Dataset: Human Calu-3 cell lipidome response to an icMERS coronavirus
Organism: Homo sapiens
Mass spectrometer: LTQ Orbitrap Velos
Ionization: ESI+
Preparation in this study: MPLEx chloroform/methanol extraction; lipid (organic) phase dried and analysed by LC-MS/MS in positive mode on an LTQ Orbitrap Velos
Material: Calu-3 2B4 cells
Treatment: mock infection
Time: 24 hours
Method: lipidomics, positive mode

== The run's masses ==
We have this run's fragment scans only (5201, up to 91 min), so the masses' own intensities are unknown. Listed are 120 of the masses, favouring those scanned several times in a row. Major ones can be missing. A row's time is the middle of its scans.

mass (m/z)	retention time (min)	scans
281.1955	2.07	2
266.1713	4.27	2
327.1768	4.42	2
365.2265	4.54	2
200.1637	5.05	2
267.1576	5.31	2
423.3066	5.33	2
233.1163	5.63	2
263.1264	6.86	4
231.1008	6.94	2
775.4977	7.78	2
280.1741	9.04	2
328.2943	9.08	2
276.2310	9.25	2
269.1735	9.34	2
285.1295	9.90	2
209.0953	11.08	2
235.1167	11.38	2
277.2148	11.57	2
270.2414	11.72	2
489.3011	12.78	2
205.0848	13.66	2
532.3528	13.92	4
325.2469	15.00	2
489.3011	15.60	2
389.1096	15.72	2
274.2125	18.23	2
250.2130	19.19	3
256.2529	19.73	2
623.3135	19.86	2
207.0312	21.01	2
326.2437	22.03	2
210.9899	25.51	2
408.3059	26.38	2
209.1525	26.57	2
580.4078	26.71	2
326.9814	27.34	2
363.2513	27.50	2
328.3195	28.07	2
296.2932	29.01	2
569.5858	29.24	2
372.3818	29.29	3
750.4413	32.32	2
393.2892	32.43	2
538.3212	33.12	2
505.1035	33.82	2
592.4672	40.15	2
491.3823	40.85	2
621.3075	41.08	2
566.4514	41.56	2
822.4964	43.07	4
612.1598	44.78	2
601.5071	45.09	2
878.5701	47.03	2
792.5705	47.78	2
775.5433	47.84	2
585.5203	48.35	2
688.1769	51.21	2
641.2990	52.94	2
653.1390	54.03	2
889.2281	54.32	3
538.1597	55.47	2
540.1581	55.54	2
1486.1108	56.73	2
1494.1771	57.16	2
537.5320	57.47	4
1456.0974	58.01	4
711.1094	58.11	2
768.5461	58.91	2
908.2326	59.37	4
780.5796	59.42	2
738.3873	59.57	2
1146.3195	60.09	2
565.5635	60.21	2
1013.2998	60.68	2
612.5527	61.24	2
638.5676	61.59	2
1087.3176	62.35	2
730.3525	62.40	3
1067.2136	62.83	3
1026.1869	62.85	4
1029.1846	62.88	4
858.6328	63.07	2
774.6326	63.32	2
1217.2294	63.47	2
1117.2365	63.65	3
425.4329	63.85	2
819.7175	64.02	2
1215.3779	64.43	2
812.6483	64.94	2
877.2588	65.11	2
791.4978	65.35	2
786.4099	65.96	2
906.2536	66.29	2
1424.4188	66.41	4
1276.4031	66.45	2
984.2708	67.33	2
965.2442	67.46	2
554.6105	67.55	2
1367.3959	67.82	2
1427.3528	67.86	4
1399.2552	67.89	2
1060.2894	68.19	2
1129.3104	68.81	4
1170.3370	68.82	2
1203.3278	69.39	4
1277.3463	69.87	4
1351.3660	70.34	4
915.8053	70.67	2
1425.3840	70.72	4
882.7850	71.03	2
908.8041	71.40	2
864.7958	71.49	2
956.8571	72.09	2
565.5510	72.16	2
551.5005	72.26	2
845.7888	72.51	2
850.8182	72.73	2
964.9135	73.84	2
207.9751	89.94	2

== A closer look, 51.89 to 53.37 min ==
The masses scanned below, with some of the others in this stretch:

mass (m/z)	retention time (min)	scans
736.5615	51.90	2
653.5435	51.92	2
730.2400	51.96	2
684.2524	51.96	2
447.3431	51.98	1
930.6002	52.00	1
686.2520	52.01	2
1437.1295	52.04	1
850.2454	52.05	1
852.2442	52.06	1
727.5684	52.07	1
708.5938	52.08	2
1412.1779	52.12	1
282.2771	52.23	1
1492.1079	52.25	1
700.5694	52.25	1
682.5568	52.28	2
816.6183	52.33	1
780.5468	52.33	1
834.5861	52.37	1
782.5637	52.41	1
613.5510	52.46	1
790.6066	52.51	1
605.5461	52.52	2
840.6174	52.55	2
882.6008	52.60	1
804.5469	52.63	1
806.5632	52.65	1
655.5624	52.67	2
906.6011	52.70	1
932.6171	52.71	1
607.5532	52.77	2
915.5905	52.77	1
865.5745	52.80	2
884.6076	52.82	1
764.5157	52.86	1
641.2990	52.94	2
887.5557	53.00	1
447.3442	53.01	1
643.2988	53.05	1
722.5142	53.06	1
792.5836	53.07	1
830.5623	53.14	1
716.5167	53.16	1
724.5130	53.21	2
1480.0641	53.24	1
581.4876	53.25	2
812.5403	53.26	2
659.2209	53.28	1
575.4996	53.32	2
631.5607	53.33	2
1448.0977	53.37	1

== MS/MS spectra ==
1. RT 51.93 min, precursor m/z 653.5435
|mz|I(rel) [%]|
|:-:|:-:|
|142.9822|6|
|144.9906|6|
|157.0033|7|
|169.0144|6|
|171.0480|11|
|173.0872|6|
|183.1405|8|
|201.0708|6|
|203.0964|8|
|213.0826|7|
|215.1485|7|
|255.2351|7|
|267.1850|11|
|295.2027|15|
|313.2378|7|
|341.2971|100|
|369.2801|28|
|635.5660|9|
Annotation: The ion is C43H73O4+. This scan alone may not settle the call. Much of the strong signal is not assigned to this ion.

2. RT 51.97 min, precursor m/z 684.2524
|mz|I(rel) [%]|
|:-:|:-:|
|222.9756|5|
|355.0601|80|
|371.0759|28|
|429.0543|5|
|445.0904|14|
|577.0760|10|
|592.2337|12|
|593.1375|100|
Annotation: Likely siloxane background ion. This scan alone may not settle the call.

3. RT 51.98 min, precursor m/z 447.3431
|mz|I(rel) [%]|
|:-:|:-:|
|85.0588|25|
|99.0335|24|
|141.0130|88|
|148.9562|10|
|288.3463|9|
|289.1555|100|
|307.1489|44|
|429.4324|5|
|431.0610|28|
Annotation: Best ion formula, uncertain: C28H47O4+. This scan alone may not settle the call. Much of the strong signal is not assigned to this ion.

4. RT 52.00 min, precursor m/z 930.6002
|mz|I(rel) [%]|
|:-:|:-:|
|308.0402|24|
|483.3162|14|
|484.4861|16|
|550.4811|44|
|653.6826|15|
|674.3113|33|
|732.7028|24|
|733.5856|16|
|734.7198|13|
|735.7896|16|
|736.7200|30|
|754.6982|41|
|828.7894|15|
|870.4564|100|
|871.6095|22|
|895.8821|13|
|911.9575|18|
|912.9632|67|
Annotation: Best ion formula, uncertain: C49H89NO13P+. This scan alone may not settle the call. Much of the strong signal is not assigned to this ion.

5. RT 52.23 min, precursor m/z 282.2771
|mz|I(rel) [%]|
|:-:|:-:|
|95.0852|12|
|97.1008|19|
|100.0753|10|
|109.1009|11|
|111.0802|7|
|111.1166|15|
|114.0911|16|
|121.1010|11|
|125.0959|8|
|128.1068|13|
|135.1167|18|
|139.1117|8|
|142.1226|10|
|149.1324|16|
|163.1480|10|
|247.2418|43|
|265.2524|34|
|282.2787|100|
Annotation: A weak lead: FA 18:1 amide, C18H35NO, [M+H]+.
Assigned peaks:
282.2787 precursor
265.2524 C18H33O+ (loss of NH3)
247.2418 C18H31+ (loss of H2O + NH3)
149.1324 C11H17+
142.1226 C8H16NO+
139.1117 C9H15O+
135.1167 C10H15+
128.1068 C7H14NO+
125.0959 C8H13O+
121.1010 C9H13+
114.0911 C6H12NO+
111.1166 C8H15+
111.0802 C7H11O+
109.1009 C8H13+
100.0753 C5H10NO+
97.1008 C7H13+
95.0852 C7H11+

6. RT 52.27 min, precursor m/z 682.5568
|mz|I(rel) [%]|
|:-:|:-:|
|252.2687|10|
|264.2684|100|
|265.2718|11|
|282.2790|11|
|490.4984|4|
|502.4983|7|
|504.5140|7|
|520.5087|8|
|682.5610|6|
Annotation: Likely the lipid HexCer 34:1;O2 (C40H77NO8, [M+H-H2O]+).
Assigned peaks:
682.5610 precursor
520.5087 C34H66NO2+
504.5140 C34H66NO+
502.4983 C34H64NO+
282.2790 C18H36NO+
264.2684 C18H34N+
252.2687 C17H34N+

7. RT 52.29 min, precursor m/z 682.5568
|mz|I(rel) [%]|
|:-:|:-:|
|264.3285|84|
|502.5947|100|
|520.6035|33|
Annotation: The ion is C40H76NO7+. This scan alone may not settle the call. Much of the strong signal is not assigned to this ion.

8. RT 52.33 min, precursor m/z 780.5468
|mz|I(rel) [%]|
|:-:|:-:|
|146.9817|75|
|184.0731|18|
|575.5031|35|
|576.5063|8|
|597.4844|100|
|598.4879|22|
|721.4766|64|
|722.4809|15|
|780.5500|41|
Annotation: A weak lead: PC 34:2, C42H80NO8P, [M+Na]+.
Assigned peaks:
780.5500 precursor
721.4766 C39H71NaO8P+ (loss of C3H9N)
575.5031 C37H67O4+
146.9817 C2H5NaO4P+

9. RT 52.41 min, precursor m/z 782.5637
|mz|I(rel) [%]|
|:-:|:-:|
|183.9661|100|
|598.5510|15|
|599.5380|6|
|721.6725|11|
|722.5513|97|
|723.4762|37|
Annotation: Best ion formula, uncertain: C42H82NNaO8P+.

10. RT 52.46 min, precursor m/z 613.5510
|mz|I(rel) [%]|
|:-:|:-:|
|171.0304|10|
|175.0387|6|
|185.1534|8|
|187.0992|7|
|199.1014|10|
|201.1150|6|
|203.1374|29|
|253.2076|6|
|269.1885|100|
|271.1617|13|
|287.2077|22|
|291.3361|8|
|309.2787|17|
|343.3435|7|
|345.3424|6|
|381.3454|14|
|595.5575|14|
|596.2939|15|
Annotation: Best ion formula, uncertain: C41H73O3+. This scan alone may not settle the call.

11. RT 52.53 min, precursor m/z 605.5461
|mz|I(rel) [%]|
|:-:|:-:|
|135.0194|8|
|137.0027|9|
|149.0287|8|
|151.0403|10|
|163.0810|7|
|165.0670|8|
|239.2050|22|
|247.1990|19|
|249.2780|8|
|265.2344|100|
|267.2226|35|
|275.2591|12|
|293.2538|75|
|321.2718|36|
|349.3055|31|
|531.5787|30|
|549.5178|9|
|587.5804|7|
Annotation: The ion is C39H73O4+. This scan alone may not settle the call.

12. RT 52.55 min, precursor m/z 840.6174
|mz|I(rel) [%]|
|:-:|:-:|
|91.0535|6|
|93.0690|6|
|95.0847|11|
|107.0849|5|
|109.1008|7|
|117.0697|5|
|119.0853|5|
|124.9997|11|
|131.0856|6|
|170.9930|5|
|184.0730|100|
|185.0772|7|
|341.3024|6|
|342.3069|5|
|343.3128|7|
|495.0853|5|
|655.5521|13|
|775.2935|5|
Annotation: By mass alone: 131.0856 C10H11+, 117.0697 C9H9+, 109.1008 C8H13+, 107.0849 C8H11+, 95.0847 C7H11+, 91.0535 C7H7+.

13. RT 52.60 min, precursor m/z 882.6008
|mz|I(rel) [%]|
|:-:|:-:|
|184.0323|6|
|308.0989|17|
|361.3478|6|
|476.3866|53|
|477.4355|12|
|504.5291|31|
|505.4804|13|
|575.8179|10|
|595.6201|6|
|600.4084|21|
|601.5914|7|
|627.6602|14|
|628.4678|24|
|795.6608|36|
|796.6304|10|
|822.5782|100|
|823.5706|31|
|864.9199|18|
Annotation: Best ion formula, uncertain: C45H89NO13P+. Another ion of the same compound would help confirm this.

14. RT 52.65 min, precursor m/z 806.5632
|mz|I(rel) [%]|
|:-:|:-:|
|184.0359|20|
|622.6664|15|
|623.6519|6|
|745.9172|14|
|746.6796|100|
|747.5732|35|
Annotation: Best ion formula, uncertain: C46H81NO8P+. Much of the strong signal is not assigned to this ion.

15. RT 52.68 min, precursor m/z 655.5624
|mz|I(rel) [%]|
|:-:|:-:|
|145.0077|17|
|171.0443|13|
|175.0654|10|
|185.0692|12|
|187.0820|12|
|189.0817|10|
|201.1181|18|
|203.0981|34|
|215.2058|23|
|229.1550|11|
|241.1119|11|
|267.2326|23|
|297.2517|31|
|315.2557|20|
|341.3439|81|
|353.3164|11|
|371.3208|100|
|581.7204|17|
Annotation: The ion is C43H75O4+. This scan alone may not settle the call.

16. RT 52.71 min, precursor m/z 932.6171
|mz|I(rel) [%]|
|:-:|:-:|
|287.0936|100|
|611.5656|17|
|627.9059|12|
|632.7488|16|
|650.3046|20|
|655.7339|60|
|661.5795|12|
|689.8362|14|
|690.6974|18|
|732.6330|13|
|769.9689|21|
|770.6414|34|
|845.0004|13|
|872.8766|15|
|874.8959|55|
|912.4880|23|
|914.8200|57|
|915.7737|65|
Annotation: Best ion formula, uncertain: C49H91NO13P+. This scan alone may not settle the call. Much of the strong signal is not assigned to this ion.

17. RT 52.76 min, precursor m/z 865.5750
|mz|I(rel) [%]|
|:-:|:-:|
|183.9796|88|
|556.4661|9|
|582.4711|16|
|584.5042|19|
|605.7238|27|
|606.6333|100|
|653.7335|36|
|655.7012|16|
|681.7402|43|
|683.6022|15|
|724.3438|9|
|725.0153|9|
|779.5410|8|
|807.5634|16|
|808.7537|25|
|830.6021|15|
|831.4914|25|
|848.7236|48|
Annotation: Best ion formula, uncertain: C45H86O13P+. Another ion of the same compound would help confirm this. Much of the strong signal is not assigned to this ion.

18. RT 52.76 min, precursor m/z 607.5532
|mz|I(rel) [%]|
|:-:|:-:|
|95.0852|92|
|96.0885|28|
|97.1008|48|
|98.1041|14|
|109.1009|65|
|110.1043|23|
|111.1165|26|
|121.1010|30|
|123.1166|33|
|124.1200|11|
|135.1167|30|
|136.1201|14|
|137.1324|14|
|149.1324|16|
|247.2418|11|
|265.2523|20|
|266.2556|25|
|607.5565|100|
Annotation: By mass alone: 149.1324 C11H17+, 137.1324 C10H17+, 135.1167 C10H15+, 123.1166 C9H15+, 121.1010 C9H13+, 111.1165 C8H15+, 109.1009 C8H13+, 97.1008 C7H13+, 95.0852 C7H11+. Candidate ion formulas, none certain: C41H71N2O+, score 0.11.

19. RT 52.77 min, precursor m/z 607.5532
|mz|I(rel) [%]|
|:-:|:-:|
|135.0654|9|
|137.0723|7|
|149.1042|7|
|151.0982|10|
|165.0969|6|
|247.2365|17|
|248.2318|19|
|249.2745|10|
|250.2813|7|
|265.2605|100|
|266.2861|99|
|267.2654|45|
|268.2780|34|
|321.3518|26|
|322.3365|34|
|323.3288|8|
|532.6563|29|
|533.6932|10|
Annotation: Best ion formula, uncertain: C39H73O4+. The selected precursor is its M+2 isotope peak.

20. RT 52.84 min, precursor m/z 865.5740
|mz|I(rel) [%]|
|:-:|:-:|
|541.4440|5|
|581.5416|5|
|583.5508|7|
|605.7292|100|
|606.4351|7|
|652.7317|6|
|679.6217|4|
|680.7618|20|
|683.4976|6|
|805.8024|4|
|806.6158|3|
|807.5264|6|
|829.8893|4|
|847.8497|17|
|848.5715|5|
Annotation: Best ion formula, uncertain: C45H86O13P+. Another ion of the same compound would help confirm this. Much of the strong signal is not assigned to this ion.

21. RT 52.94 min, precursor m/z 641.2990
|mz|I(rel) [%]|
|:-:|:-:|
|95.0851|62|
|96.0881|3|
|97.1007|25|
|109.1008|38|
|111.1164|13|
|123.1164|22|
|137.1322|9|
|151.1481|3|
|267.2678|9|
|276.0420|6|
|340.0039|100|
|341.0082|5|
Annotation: By mass alone: 137.1322 C10H17+, 123.1164 C9H15+, 111.1164 C8H15+, 109.1008 C8H13+, 97.1007 C7H13+, 95.0851 C7H11+.

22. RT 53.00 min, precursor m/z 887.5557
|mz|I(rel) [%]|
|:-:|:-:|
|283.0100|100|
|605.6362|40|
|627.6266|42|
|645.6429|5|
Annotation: Best ion formula, uncertain: C45H85NaO13P+. This scan alone may not settle the call.

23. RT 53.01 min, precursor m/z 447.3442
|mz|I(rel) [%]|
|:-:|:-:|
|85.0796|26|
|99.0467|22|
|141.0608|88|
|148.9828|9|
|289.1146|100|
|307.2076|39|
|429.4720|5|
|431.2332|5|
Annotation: Best ion formula, uncertain: C28H47O4+. This scan alone may not settle the call. Much of the strong signal is not assigned to this ion.

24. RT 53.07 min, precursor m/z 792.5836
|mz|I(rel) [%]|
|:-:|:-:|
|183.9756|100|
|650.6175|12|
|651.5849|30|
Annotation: Best ion formula, uncertain: C46H83NO7P+.
Assigned peaks:
651.5849 C41H80O3P+

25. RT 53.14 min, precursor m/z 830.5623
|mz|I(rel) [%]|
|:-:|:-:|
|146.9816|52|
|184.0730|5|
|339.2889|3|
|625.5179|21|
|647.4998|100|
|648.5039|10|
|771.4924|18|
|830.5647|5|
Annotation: Likely formula C46H82NO8P ([M+Na]+, ion C46H82NNaO8P+).
Assigned peaks:
830.5647 precursor
771.4924 C43H73NaO8P+ (loss of C3H9N)
146.9816 C2H5NaO4P+

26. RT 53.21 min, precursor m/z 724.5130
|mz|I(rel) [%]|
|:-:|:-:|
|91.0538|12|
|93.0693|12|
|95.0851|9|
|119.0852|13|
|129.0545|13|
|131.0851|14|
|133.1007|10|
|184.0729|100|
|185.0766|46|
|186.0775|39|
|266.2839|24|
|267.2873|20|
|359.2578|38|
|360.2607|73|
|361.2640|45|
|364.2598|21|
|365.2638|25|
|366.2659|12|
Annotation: Best ion formula, uncertain: C41H73NO7P+. The selected precursor is its M+2 isotope peak.

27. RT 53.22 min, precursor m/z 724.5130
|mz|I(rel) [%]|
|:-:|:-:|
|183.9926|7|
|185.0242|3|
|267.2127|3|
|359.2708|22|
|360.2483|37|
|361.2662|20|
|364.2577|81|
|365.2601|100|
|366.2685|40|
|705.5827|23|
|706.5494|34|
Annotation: Best ion formula, uncertain: C41H73NO7P+. The selected precursor is its M+2 isotope peak.

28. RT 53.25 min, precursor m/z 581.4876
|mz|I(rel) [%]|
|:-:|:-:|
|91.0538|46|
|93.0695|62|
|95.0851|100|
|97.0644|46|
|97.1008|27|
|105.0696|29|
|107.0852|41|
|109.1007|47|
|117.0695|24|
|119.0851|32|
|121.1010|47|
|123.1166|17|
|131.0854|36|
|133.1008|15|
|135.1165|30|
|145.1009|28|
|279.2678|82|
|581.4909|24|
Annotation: Best ion formula, uncertain: C39H65O3+.
Assigned peaks:
581.4909 precursor
279.2678 C19H35O+
145.1009 C11H13+
135.1165 C10H15+
133.1008 C10H13+
131.0854 C10H11+
123.1166 C9H15+
121.1010 C9H13+
119.0851 C9H11+
117.0695 C9H9+
109.1007 C8H13+
107.0852 C8H11+
105.0696 C8H9+
97.1008 C7H13+
97.0644 C6H9O+
95.0851 C7H11+
93.0695 C7H9+
91.0538 C7H7+

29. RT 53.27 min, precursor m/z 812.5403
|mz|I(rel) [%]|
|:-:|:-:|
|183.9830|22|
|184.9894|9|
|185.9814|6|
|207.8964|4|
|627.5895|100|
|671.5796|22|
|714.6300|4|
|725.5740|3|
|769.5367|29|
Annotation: The ion is C44H79NO10P+. This scan alone may not settle the call.

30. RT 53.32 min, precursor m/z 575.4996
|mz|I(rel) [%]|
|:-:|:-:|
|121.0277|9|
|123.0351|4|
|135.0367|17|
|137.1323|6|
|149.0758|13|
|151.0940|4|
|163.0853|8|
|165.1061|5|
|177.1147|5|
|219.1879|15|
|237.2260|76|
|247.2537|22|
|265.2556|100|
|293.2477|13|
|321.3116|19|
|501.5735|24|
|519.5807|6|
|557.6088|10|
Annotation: Best ion formula, uncertain: C37H67O4+. This scan alone may not settle the call. Much of the strong signal is not assigned to this ion.

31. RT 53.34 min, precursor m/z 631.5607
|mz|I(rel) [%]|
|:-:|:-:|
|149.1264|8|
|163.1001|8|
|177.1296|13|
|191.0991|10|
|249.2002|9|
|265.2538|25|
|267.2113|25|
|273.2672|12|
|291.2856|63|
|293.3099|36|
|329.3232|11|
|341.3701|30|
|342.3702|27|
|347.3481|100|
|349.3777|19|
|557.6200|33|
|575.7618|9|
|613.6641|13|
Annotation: The ion is C41H75O4+. This scan alone may not settle the call. Much of the strong signal is not assigned to this ion.

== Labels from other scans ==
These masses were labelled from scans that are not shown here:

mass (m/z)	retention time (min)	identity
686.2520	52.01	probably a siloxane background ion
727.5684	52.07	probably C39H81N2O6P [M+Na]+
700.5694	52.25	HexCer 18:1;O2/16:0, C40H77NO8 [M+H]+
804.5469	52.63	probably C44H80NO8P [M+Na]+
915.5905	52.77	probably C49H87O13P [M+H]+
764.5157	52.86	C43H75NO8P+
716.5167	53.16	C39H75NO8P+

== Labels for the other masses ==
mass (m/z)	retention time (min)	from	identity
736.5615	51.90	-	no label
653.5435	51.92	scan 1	probably C43H73O4+ (the spectrum may be mixed)
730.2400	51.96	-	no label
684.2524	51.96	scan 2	probably a siloxane background ion
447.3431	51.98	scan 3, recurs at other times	tentatively C28H47O4+ (the spectrum may be mixed) (perhaps background, or a peak's tail)
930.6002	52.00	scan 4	tentatively C49H89NO13P+ (the spectrum may be mixed)
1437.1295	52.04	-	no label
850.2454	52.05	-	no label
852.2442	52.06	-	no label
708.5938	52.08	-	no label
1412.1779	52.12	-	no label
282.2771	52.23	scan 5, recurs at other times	tentatively FA 18:1 amide, C18H35NO [M+H]+, usually a lab contaminant (perhaps background, or a peak's tail)
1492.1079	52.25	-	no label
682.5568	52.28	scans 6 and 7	likely HexCer 34:1;O2, C40H77NO8 [M+H-H2O]+
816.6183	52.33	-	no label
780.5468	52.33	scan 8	tentatively PC 34:2, C42H80NO8P [M+Na]+
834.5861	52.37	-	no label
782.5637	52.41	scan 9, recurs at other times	tentatively C42H82NNaO8P+ (perhaps background, or a peak's tail)
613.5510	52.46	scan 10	tentatively C41H73O3+
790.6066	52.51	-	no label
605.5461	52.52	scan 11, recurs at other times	probably C39H73O4+ (perhaps background, or a peak's tail)
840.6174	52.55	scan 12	no label
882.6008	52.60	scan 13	tentatively C45H89NO13P+
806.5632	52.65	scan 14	tentatively C46H81NO8P+ (the spectrum may be mixed)
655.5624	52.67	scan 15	probably C43H75O4+
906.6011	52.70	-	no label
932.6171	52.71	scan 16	tentatively C49H91NO13P+ (the spectrum may be mixed)
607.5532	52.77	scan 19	perhaps an isotope peak of C39H73O4+
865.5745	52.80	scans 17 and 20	tentatively C45H86O13P+ (the spectrum may be mixed)
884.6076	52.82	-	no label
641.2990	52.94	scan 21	no label
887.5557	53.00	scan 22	tentatively C45H85NaO13P+
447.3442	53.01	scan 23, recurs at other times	tentatively C28H47O4+ (the spectrum may be mixed) (perhaps background, or a peak's tail)
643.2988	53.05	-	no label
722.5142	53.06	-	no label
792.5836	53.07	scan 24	tentatively C46H83NO7P+
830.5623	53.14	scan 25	probably C46H82NO8P [M+Na]+
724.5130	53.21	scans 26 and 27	perhaps an isotope peak of C41H73NO7P+
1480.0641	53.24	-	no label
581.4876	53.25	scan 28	tentatively C39H65O3+
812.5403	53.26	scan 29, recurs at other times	probably C44H79NO10P+ (perhaps background, or a peak's tail)
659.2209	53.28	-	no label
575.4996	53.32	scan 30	tentatively C37H67O4+ (the spectrum may be mixed)
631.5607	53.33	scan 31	probably C41H75O4+ (the spectrum may be mixed)
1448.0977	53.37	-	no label